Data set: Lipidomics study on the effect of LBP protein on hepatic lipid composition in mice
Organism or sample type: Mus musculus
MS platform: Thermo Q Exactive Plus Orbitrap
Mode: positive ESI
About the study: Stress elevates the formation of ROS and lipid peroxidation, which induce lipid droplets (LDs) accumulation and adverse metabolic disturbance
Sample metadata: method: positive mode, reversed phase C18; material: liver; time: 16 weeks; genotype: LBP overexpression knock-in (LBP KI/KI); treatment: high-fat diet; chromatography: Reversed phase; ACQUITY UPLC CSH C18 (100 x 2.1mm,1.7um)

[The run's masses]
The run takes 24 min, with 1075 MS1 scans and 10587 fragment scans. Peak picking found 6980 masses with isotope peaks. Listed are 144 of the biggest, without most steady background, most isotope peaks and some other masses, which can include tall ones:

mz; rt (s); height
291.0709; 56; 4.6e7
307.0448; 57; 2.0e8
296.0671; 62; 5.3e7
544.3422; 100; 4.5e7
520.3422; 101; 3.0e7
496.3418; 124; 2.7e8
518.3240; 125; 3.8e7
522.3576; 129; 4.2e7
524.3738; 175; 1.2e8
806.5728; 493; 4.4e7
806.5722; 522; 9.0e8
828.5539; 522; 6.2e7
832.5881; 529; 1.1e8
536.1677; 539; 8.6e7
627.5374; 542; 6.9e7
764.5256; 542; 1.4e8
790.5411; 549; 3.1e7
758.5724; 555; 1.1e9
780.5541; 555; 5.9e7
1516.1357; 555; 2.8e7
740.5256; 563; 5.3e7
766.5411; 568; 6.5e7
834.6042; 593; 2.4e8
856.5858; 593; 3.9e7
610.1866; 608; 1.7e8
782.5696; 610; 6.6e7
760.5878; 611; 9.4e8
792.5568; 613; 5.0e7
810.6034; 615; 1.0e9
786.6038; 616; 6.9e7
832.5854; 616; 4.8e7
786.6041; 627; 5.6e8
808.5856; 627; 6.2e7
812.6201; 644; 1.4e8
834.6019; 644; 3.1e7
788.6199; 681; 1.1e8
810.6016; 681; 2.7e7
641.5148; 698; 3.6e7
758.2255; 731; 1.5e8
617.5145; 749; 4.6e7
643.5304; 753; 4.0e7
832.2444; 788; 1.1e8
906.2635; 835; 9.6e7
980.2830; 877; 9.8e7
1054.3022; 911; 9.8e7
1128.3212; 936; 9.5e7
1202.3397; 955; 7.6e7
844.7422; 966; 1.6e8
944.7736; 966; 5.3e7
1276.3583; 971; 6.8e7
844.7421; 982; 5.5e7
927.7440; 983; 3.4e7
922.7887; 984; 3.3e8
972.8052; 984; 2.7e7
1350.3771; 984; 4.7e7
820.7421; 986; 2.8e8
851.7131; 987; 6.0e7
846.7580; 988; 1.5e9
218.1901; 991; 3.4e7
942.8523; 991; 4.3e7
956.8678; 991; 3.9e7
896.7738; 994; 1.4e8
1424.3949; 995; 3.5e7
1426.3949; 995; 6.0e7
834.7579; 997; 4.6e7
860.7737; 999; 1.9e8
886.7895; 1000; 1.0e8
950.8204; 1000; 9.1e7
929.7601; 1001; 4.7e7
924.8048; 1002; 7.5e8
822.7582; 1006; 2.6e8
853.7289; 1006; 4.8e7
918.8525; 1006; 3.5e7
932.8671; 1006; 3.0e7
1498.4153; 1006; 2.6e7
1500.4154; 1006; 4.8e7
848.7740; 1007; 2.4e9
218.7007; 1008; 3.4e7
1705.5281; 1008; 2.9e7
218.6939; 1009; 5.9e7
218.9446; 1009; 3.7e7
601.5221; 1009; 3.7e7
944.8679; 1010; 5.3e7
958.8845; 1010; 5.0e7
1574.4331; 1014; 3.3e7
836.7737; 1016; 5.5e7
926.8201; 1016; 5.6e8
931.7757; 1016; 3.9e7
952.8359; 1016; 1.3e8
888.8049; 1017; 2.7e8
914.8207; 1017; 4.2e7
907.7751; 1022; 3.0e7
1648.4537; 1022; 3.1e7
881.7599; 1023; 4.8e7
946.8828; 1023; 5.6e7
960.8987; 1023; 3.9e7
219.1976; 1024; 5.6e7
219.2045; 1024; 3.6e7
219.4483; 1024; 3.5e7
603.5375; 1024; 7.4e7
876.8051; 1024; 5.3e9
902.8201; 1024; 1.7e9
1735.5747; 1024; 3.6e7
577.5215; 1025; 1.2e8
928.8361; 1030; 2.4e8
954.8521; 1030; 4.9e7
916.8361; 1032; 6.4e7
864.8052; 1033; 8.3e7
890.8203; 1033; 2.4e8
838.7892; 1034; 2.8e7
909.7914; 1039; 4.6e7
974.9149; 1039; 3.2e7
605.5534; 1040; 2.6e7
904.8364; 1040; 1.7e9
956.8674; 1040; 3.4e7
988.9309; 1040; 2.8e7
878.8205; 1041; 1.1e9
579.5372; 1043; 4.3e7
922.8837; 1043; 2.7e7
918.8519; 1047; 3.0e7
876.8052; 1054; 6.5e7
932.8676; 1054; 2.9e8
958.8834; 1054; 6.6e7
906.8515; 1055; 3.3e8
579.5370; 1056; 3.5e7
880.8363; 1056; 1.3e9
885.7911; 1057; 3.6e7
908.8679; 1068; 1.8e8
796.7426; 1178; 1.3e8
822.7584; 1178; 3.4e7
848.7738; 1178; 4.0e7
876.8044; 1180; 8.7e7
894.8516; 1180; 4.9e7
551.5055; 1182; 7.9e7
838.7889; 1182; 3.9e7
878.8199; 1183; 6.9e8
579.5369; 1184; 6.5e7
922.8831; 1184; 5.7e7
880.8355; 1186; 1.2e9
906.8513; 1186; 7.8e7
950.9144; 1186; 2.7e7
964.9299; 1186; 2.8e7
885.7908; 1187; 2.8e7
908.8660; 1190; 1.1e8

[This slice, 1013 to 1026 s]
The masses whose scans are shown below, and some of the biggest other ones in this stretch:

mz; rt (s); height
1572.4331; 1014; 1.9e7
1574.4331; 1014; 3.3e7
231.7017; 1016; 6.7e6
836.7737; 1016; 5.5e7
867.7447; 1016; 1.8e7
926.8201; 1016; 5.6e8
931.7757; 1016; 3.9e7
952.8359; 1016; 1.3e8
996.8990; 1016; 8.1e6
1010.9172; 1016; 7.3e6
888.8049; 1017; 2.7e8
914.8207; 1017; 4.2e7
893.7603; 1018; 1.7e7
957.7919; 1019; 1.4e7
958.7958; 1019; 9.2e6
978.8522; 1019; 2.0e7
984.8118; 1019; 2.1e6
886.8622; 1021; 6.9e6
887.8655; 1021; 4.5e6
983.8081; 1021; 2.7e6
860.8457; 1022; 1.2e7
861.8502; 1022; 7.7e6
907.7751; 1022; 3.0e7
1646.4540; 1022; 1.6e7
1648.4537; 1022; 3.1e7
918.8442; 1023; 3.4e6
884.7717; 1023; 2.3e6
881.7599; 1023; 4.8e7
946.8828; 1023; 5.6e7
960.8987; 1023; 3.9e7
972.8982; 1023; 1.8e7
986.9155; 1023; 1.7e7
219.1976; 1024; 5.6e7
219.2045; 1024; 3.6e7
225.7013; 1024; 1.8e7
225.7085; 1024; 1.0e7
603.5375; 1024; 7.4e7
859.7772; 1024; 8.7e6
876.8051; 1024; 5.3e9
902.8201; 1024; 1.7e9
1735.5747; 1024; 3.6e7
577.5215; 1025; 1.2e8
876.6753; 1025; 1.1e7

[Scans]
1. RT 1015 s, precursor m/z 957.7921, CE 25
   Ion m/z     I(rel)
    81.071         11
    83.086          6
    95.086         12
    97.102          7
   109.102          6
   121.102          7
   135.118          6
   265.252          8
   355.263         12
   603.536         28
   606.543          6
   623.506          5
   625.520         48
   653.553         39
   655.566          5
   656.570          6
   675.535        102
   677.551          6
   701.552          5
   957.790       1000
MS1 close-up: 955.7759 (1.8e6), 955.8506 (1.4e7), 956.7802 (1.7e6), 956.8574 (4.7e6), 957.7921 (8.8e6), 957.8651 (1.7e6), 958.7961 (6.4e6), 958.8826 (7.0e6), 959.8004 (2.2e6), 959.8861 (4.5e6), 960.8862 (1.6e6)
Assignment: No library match. No confident formula. By mass alone: 135.118 C10H15+, 121.102 C9H13+, 109.102 C8H13+, 97.102 C7H13+, 95.086 C7H11+, 83.086 C6H11+, 81.071 C6H9+.

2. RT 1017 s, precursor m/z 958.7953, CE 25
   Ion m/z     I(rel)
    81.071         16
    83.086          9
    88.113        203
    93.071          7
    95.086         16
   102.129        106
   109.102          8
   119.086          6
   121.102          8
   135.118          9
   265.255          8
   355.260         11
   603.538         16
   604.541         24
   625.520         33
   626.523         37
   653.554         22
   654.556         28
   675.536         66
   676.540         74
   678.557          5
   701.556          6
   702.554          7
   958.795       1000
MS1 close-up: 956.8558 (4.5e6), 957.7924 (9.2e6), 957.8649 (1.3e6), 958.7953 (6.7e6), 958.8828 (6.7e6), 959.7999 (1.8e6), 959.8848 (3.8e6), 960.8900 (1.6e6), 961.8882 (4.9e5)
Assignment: Ion formula C61H106NaO6+; adduct and structure open. What was isolated is the M+1 isotope of that ion. The spectrum may be mixed.

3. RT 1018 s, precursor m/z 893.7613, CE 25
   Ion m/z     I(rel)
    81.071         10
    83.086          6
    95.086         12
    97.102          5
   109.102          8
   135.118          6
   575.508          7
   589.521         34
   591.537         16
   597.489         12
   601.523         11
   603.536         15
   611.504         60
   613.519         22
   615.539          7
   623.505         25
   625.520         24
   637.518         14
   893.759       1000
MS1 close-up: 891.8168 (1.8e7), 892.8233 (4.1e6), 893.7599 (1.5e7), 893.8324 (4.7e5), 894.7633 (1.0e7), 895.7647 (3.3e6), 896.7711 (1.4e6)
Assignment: Likely formula C56H102O6 ([M+Na]+, ion C56H102NaO6+). Class: Glycerolipids.
Assigned peaks:
  m/z 893.759 C56H102NaO6+ precursor
  m/z 625.520 C39H70NaO4+
  m/z 623.505 C39H68NaO4+
  m/z 613.519 C38H70NaO4+
  m/z 611.504 C38H68NaO4+
  m/z 603.536 C37H72NaO4+
  m/z 597.489 C37H66NaO4+
  m/z 591.537 C36H72NaO4+
  m/z 589.521 C36H70NaO4+
  m/z 135.118 C10H15+
  m/z 109.102 C8H13+
  m/z 97.102 C7H13+
  m/z 95.086 C7H11+
  m/z 83.086 C6H11+
  m/z 81.071 C6H9+

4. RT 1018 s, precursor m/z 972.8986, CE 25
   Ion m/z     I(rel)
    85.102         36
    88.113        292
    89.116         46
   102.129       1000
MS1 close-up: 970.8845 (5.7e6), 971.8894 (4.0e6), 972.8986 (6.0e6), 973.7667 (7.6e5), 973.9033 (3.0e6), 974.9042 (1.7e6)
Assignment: Tentative composition C62H118NO6+. Class: Glycerolipids.

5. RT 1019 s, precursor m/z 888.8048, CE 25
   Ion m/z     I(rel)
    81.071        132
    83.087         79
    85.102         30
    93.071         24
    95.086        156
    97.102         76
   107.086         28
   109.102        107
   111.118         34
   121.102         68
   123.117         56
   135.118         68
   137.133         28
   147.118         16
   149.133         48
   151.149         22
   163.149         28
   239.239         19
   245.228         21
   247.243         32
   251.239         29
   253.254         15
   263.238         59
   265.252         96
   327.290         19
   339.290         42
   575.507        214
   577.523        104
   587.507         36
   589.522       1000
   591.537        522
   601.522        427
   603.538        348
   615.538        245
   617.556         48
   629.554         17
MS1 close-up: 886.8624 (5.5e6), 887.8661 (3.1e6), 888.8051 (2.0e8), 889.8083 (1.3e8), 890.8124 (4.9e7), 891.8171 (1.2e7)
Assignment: Comes out with scan 3, and the two masses fit one molecule, C56H102O6, as [M+Na]+ there and [M+NH4]+ here. triacylglycerol; TG 53:3; C56H102O6; [M+NH4]+.
Assigned peaks:
  m/z 617.556 C40H73O4+
  m/z 615.538 C40H71O4+
  m/z 603.538 C39H71O4+
  m/z 601.522 C39H69O4+
  m/z 591.537 C38H71O4+
  m/z 589.522 C38H69O4+
  m/z 577.523 C37H69O4+
  m/z 575.507 C37H67O4+
  m/z 263.238 C18H31O+
  m/z 149.133 C11H17+
  m/z 135.118 C10H15+
  m/z 123.117 C9H15+
  m/z 121.102 C9H13+
  m/z 109.102 C8H13+
  m/z 97.102 C7H13+
  m/z 95.086 C7H11+
  m/z 83.087 C6H11+
  m/z 81.071 C6H9+

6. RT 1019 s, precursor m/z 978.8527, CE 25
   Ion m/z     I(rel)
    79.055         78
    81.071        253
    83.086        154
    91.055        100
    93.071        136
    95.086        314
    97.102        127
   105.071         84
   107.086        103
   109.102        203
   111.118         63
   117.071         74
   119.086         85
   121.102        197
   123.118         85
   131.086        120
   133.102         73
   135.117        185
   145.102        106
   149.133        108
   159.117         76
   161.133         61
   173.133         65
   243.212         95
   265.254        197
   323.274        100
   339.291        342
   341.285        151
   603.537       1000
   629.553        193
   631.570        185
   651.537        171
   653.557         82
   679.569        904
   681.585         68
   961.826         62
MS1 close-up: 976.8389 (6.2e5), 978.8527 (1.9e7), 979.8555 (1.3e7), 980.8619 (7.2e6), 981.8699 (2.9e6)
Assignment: [M+NH4]+ of TG 60:7, C63H108O6 (rule-based lipid annotation). Only the total of carbons and double bonds is known.
Assigned peaks:
  m/z 961.826 C63H109O6+ (NH3 lost)
  m/z 681.585 C45H77O4+
  m/z 679.569 C45H75O4+
  m/z 653.557 C43H73O4+
  m/z 631.570 C41H75O4+
  m/z 629.553 C41H73O4+
  m/z 603.537 C39H71O4+
  m/z 339.291 C21H39O3+
  m/z 173.133 C13H17+
  m/z 161.133 C12H17+
  m/z 159.117 C12H15+
  m/z 149.133 C11H17+
  m/z 145.102 C11H13+
  m/z 135.117 C10H15+
  m/z 133.102 C10H13+
  m/z 131.086 C10H11+
  m/z 123.118 C9H15+
  m/z 121.102 C9H13+
  m/z 119.086 C9H11+
  m/z 117.071 C9H9+
  m/z 111.118 C8H15+
  m/z 109.102 C8H13+
  m/z 107.086 C8H11+
  m/z 105.071 C8H9+
  m/z 97.102 C7H13+
  m/z 95.086 C7H11+
  m/z 93.071 C7H9+
  m/z 91.055 C7H7+
  m/z 83.086 C6H11+
  m/z 81.071 C6H9+
  m/z 79.055 C6H7+

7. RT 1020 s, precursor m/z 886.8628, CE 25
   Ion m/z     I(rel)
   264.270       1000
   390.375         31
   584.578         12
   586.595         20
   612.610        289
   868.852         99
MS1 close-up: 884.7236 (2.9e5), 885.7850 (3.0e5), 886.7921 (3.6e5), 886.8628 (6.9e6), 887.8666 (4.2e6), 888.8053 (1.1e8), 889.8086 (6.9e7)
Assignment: Tentative composition C58H112NO4+.

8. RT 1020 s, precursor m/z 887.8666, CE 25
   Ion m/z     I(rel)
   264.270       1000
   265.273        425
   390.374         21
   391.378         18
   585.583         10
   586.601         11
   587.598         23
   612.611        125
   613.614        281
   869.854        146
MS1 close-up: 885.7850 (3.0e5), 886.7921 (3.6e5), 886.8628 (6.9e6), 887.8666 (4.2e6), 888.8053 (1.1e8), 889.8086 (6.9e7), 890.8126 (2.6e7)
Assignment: Tentative composition C58H112NO4+. What was isolated is the M+1 isotope of that ion.

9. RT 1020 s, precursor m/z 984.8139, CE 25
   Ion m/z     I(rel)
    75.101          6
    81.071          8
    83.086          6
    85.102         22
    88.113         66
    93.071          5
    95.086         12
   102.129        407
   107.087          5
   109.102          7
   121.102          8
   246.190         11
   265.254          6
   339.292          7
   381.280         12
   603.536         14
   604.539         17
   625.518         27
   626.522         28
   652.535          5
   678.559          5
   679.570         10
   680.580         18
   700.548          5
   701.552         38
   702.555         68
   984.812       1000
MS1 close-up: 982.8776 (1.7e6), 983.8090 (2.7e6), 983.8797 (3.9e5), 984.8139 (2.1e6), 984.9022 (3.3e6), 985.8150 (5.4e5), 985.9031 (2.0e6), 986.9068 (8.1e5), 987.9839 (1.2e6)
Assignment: Ion formula C63H108NaO6+; adduct and structure open. What was isolated is the M+1 isotope of that ion. The spectrum may be mixed.

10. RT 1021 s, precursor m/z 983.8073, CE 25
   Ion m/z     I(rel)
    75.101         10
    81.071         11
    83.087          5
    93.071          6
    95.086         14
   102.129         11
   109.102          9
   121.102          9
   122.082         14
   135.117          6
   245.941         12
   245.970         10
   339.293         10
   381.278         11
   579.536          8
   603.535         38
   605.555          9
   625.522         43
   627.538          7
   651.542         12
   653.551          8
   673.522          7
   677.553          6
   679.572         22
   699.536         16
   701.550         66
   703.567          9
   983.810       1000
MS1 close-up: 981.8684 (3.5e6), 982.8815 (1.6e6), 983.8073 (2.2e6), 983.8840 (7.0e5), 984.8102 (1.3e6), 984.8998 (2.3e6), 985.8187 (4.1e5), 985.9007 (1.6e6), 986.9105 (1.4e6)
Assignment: Comes out with scan 6, and the two masses fit one molecule, C63H108O6, as [M+NH4]+ there and [M+Na]+ here. So this ion is probably C63H108NaO6+.
Assigned peaks:
  m/z 983.810 C63H108NaO6+ precursor
  m/z 703.567 C45H76NaO4+
  m/z 699.536 C45H72NaO4+
  m/z 677.553 C43H74NaO4+
  m/z 653.551 C41H74NaO4+
  m/z 651.542 C43H71O4+
  m/z 605.555 C39H73O4+
  m/z 603.535 C37H72NaO4+
  m/z 579.536 C35H72NaO4+
  m/z 381.278 C24H38NaO2+
  m/z 339.293 C21H39O3+
  m/z 135.117 C10H15+
  m/z 121.102 C9H13+
  m/z 109.102 C8H13+
  m/z 95.086 C7H11+
  m/z 93.071 C7H9+
  m/z 83.087 C6H11+
  m/z 81.071 C6H9+

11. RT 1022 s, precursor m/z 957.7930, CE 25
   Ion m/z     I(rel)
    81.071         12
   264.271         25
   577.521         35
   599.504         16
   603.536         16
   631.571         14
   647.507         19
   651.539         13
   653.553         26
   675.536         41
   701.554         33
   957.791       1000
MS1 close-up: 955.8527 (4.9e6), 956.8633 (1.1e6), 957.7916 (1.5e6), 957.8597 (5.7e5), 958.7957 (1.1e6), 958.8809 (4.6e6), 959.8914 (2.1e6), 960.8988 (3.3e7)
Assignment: Likely formula C61H106O6 ([M+Na]+, ion C61H106NaO6+).
Assigned peaks:
  m/z 957.791 C61H106NaO6+ precursor
  m/z 701.554 C45H74NaO4+
  m/z 675.536 C43H72NaO4+
  m/z 653.553 C41H74NaO4+
  m/z 603.536 C37H72NaO4+
  m/z 599.504 C37H68NaO4+
  m/z 577.521 C35H70NaO4+
  m/z 81.071 C6H9+

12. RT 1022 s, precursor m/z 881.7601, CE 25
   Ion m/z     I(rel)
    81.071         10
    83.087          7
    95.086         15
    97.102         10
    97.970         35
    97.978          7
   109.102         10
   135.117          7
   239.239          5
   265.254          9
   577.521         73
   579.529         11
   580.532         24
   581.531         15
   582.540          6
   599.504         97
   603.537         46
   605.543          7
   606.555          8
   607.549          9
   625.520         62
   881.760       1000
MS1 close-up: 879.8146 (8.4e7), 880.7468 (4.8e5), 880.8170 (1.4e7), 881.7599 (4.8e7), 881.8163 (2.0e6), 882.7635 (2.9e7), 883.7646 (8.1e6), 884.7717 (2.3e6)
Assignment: Likely formula C55H102O6 ([M+Na]+, ion C55H102NaO6+). Class: Glycerolipids.
Assigned peaks:
  m/z 881.760 C55H102NaO6+ precursor
  m/z 625.520 C39H70NaO4+
  m/z 607.549 C40H72NaO2+
  m/z 599.504 C37H68NaO4+
  m/z 581.531 C38H70NaO2+
  m/z 265.254 C18H33O+
  m/z 239.239 C16H31O+
  m/z 135.117 C10H15+
  m/z 109.102 C8H13+
  m/z 97.102 C7H13+
  m/z 95.086 C7H11+
  m/z 83.087 C6H11+
  m/z 81.071 C6H9+

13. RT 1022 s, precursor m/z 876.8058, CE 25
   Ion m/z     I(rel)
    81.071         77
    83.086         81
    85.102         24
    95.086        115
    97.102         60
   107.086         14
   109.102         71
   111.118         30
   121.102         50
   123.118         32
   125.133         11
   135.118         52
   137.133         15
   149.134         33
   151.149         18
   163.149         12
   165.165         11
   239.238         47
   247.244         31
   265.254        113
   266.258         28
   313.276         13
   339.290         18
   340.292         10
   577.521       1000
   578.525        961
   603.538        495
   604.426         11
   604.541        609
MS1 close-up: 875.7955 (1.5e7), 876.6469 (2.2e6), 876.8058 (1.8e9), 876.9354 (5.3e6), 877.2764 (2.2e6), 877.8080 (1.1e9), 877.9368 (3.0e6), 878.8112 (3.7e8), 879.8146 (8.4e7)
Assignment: Elutes with scan 12, and together they fit one molecule, C55H102O6, as [M+Na]+ there and [M+NH4]+ here. Level 3: TG 52:2 | C55H102O6 | [M+NH4]+.
Assigned peaks:
  m/z 603.538 C39H71O4+
  m/z 577.521 C37H69O4+
  m/z 135.118 C10H15+
  m/z 121.102 C9H13+
  m/z 109.102 C8H13+
  m/z 97.102 C7H13+
  m/z 95.086 C7H11+
  m/z 83.086 C6H11+
  m/z 81.071 C6H9+

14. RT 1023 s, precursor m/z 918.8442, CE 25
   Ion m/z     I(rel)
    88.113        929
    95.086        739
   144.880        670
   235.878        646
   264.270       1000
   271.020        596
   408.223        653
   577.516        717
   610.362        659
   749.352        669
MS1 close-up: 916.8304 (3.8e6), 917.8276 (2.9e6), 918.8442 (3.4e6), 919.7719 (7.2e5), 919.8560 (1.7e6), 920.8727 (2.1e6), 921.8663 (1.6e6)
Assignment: Ion formula C58H110NO6+; adduct and structure open. What was isolated is the M+2 isotope of that ion.

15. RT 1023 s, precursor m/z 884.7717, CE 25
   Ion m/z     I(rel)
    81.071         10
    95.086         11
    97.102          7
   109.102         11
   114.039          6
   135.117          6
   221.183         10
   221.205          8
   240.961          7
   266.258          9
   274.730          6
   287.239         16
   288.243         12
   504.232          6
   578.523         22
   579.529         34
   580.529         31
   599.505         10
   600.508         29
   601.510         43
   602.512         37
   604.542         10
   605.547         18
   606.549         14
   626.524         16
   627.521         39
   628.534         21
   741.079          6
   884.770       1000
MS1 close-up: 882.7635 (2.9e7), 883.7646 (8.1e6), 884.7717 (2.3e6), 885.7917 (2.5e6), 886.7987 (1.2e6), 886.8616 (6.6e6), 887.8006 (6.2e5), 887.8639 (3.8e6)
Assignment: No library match. No confident formula. By mass alone: 135.117 C10H15+, 109.102 C8H13+, 97.102 C7H13+, 95.086 C7H11+, 81.071 C6H9+.

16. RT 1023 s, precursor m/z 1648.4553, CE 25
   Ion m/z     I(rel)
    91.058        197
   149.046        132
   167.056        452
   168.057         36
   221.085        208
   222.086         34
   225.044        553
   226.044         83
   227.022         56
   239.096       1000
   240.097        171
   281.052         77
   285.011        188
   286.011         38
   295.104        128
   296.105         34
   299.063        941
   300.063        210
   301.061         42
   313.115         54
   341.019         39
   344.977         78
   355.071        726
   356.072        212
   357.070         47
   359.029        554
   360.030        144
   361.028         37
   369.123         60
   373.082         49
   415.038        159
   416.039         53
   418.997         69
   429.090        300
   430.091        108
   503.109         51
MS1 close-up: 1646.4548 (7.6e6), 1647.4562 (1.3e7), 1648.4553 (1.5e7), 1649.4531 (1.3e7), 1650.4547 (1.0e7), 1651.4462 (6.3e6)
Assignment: Likely siloxane background ion.

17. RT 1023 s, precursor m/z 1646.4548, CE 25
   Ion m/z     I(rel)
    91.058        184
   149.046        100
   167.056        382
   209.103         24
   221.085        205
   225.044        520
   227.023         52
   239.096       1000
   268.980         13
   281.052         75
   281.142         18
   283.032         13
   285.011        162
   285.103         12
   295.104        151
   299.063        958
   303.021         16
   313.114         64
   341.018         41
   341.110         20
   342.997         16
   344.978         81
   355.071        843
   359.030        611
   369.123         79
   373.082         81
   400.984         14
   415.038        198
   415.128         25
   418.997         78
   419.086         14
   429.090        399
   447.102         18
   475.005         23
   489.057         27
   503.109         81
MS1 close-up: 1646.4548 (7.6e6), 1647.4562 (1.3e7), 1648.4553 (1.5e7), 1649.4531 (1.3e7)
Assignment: Likely siloxane background ion.

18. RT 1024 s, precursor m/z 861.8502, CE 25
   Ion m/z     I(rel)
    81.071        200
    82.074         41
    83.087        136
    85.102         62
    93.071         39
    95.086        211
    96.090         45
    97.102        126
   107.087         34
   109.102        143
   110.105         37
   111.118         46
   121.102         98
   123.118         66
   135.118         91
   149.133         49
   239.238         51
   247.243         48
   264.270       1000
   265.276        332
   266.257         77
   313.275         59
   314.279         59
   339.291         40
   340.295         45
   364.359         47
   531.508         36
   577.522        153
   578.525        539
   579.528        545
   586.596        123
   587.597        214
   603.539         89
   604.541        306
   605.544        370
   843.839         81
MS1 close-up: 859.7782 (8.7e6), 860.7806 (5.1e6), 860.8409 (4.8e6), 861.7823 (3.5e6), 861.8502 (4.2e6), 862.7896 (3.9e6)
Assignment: Ion formula C56H110NO4+; adduct and structure open. What was isolated is the M+1 isotope of that ion.

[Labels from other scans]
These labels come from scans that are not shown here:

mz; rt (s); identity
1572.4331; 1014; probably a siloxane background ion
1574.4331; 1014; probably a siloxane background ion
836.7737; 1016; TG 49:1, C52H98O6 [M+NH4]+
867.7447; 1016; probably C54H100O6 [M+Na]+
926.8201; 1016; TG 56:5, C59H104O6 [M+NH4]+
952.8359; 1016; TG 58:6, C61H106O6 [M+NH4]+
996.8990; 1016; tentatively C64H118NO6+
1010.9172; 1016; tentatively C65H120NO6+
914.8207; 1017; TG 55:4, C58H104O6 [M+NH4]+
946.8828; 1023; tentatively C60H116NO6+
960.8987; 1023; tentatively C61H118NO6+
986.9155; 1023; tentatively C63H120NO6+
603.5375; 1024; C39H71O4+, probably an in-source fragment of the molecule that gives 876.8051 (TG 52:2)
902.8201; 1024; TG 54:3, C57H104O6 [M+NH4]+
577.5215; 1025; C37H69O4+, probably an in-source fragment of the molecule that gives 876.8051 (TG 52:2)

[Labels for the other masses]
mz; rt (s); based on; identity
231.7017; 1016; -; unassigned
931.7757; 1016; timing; probably [M+Na]+ of the molecule that gives 926.8201 (TG 56:5)
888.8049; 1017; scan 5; TG 53:3, C56H102O6 [M+NH4]+
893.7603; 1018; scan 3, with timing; probably [M+Na]+ of the molecule that gives 888.8049 (TG 53:3)
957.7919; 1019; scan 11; probably C61H106O6 [M+Na]+
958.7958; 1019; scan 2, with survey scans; probably an isotope peak of 957.7919
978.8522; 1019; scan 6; TG 60:7, C63H108O6 [M+NH4]+
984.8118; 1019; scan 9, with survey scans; probably an isotope peak of 983.8081
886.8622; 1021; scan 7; tentatively C58H112NO4+
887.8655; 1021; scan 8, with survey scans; probably an isotope peak of 886.8622
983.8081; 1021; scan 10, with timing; probably [M+Na]+ of the molecule that gives 978.8522 (TG 60:7)
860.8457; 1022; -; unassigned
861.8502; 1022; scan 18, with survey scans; probably an isotope peak of 860.8457
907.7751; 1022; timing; probably [M+Na]+ of the molecule that gives 902.8201 (TG 54:3)
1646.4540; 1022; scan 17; probably a siloxane background ion
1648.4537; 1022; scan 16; probably a siloxane background ion
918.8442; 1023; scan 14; perhaps an isotope peak of C58H110NO6+
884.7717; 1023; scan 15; unassigned
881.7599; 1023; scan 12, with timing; probably [M+Na]+ of the molecule that gives 876.8051 (TG 52:2)
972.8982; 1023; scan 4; tentatively C62H118NO6+
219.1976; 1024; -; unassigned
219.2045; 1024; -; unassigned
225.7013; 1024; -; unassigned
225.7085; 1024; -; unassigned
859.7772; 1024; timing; probably [M+H]+ of the molecule that gives 876.8051 (TG 52:2)
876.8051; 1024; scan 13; TG 52:2, C55H102O6 [M+NH4]+
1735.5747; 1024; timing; probably [2M+NH4]+ of the molecule that gives 876.8051 (TG 52:2)
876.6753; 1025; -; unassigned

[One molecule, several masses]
- At 1016 s, 2 masses probably come from one molecule, TG 56:5 (C59H104O6): 926.8201 [M+NH4]+ and 931.7757 [M+Na]+.
- At 1017 s, 2 masses probably come from one molecule, TG 53:3 (C56H102O6): 888.8049 [M+NH4]+ and 893.7603 [M+Na]+.
- At 1019 s, 2 masses probably come from one molecule, TG 60:7 (C63H108O6): 978.8522 [M+NH4]+ and 983.8081 [M+Na]+.
- At 1024 s, 6 masses probably come from one molecule, TG 52:2 (C55H102O6): 876.8051 [M+NH4]+, 859.7772 [M+H]+, 881.7599 [M+Na]+, 1735.5747 [2M+NH4]+, 577.5215 fragment and 603.5375 fragment.
- At 1024 s, 2 masses probably come from one molecule, TG 54:3 (C57H104O6): 902.8201 [M+NH4]+ and 907.7751 [M+Na]+.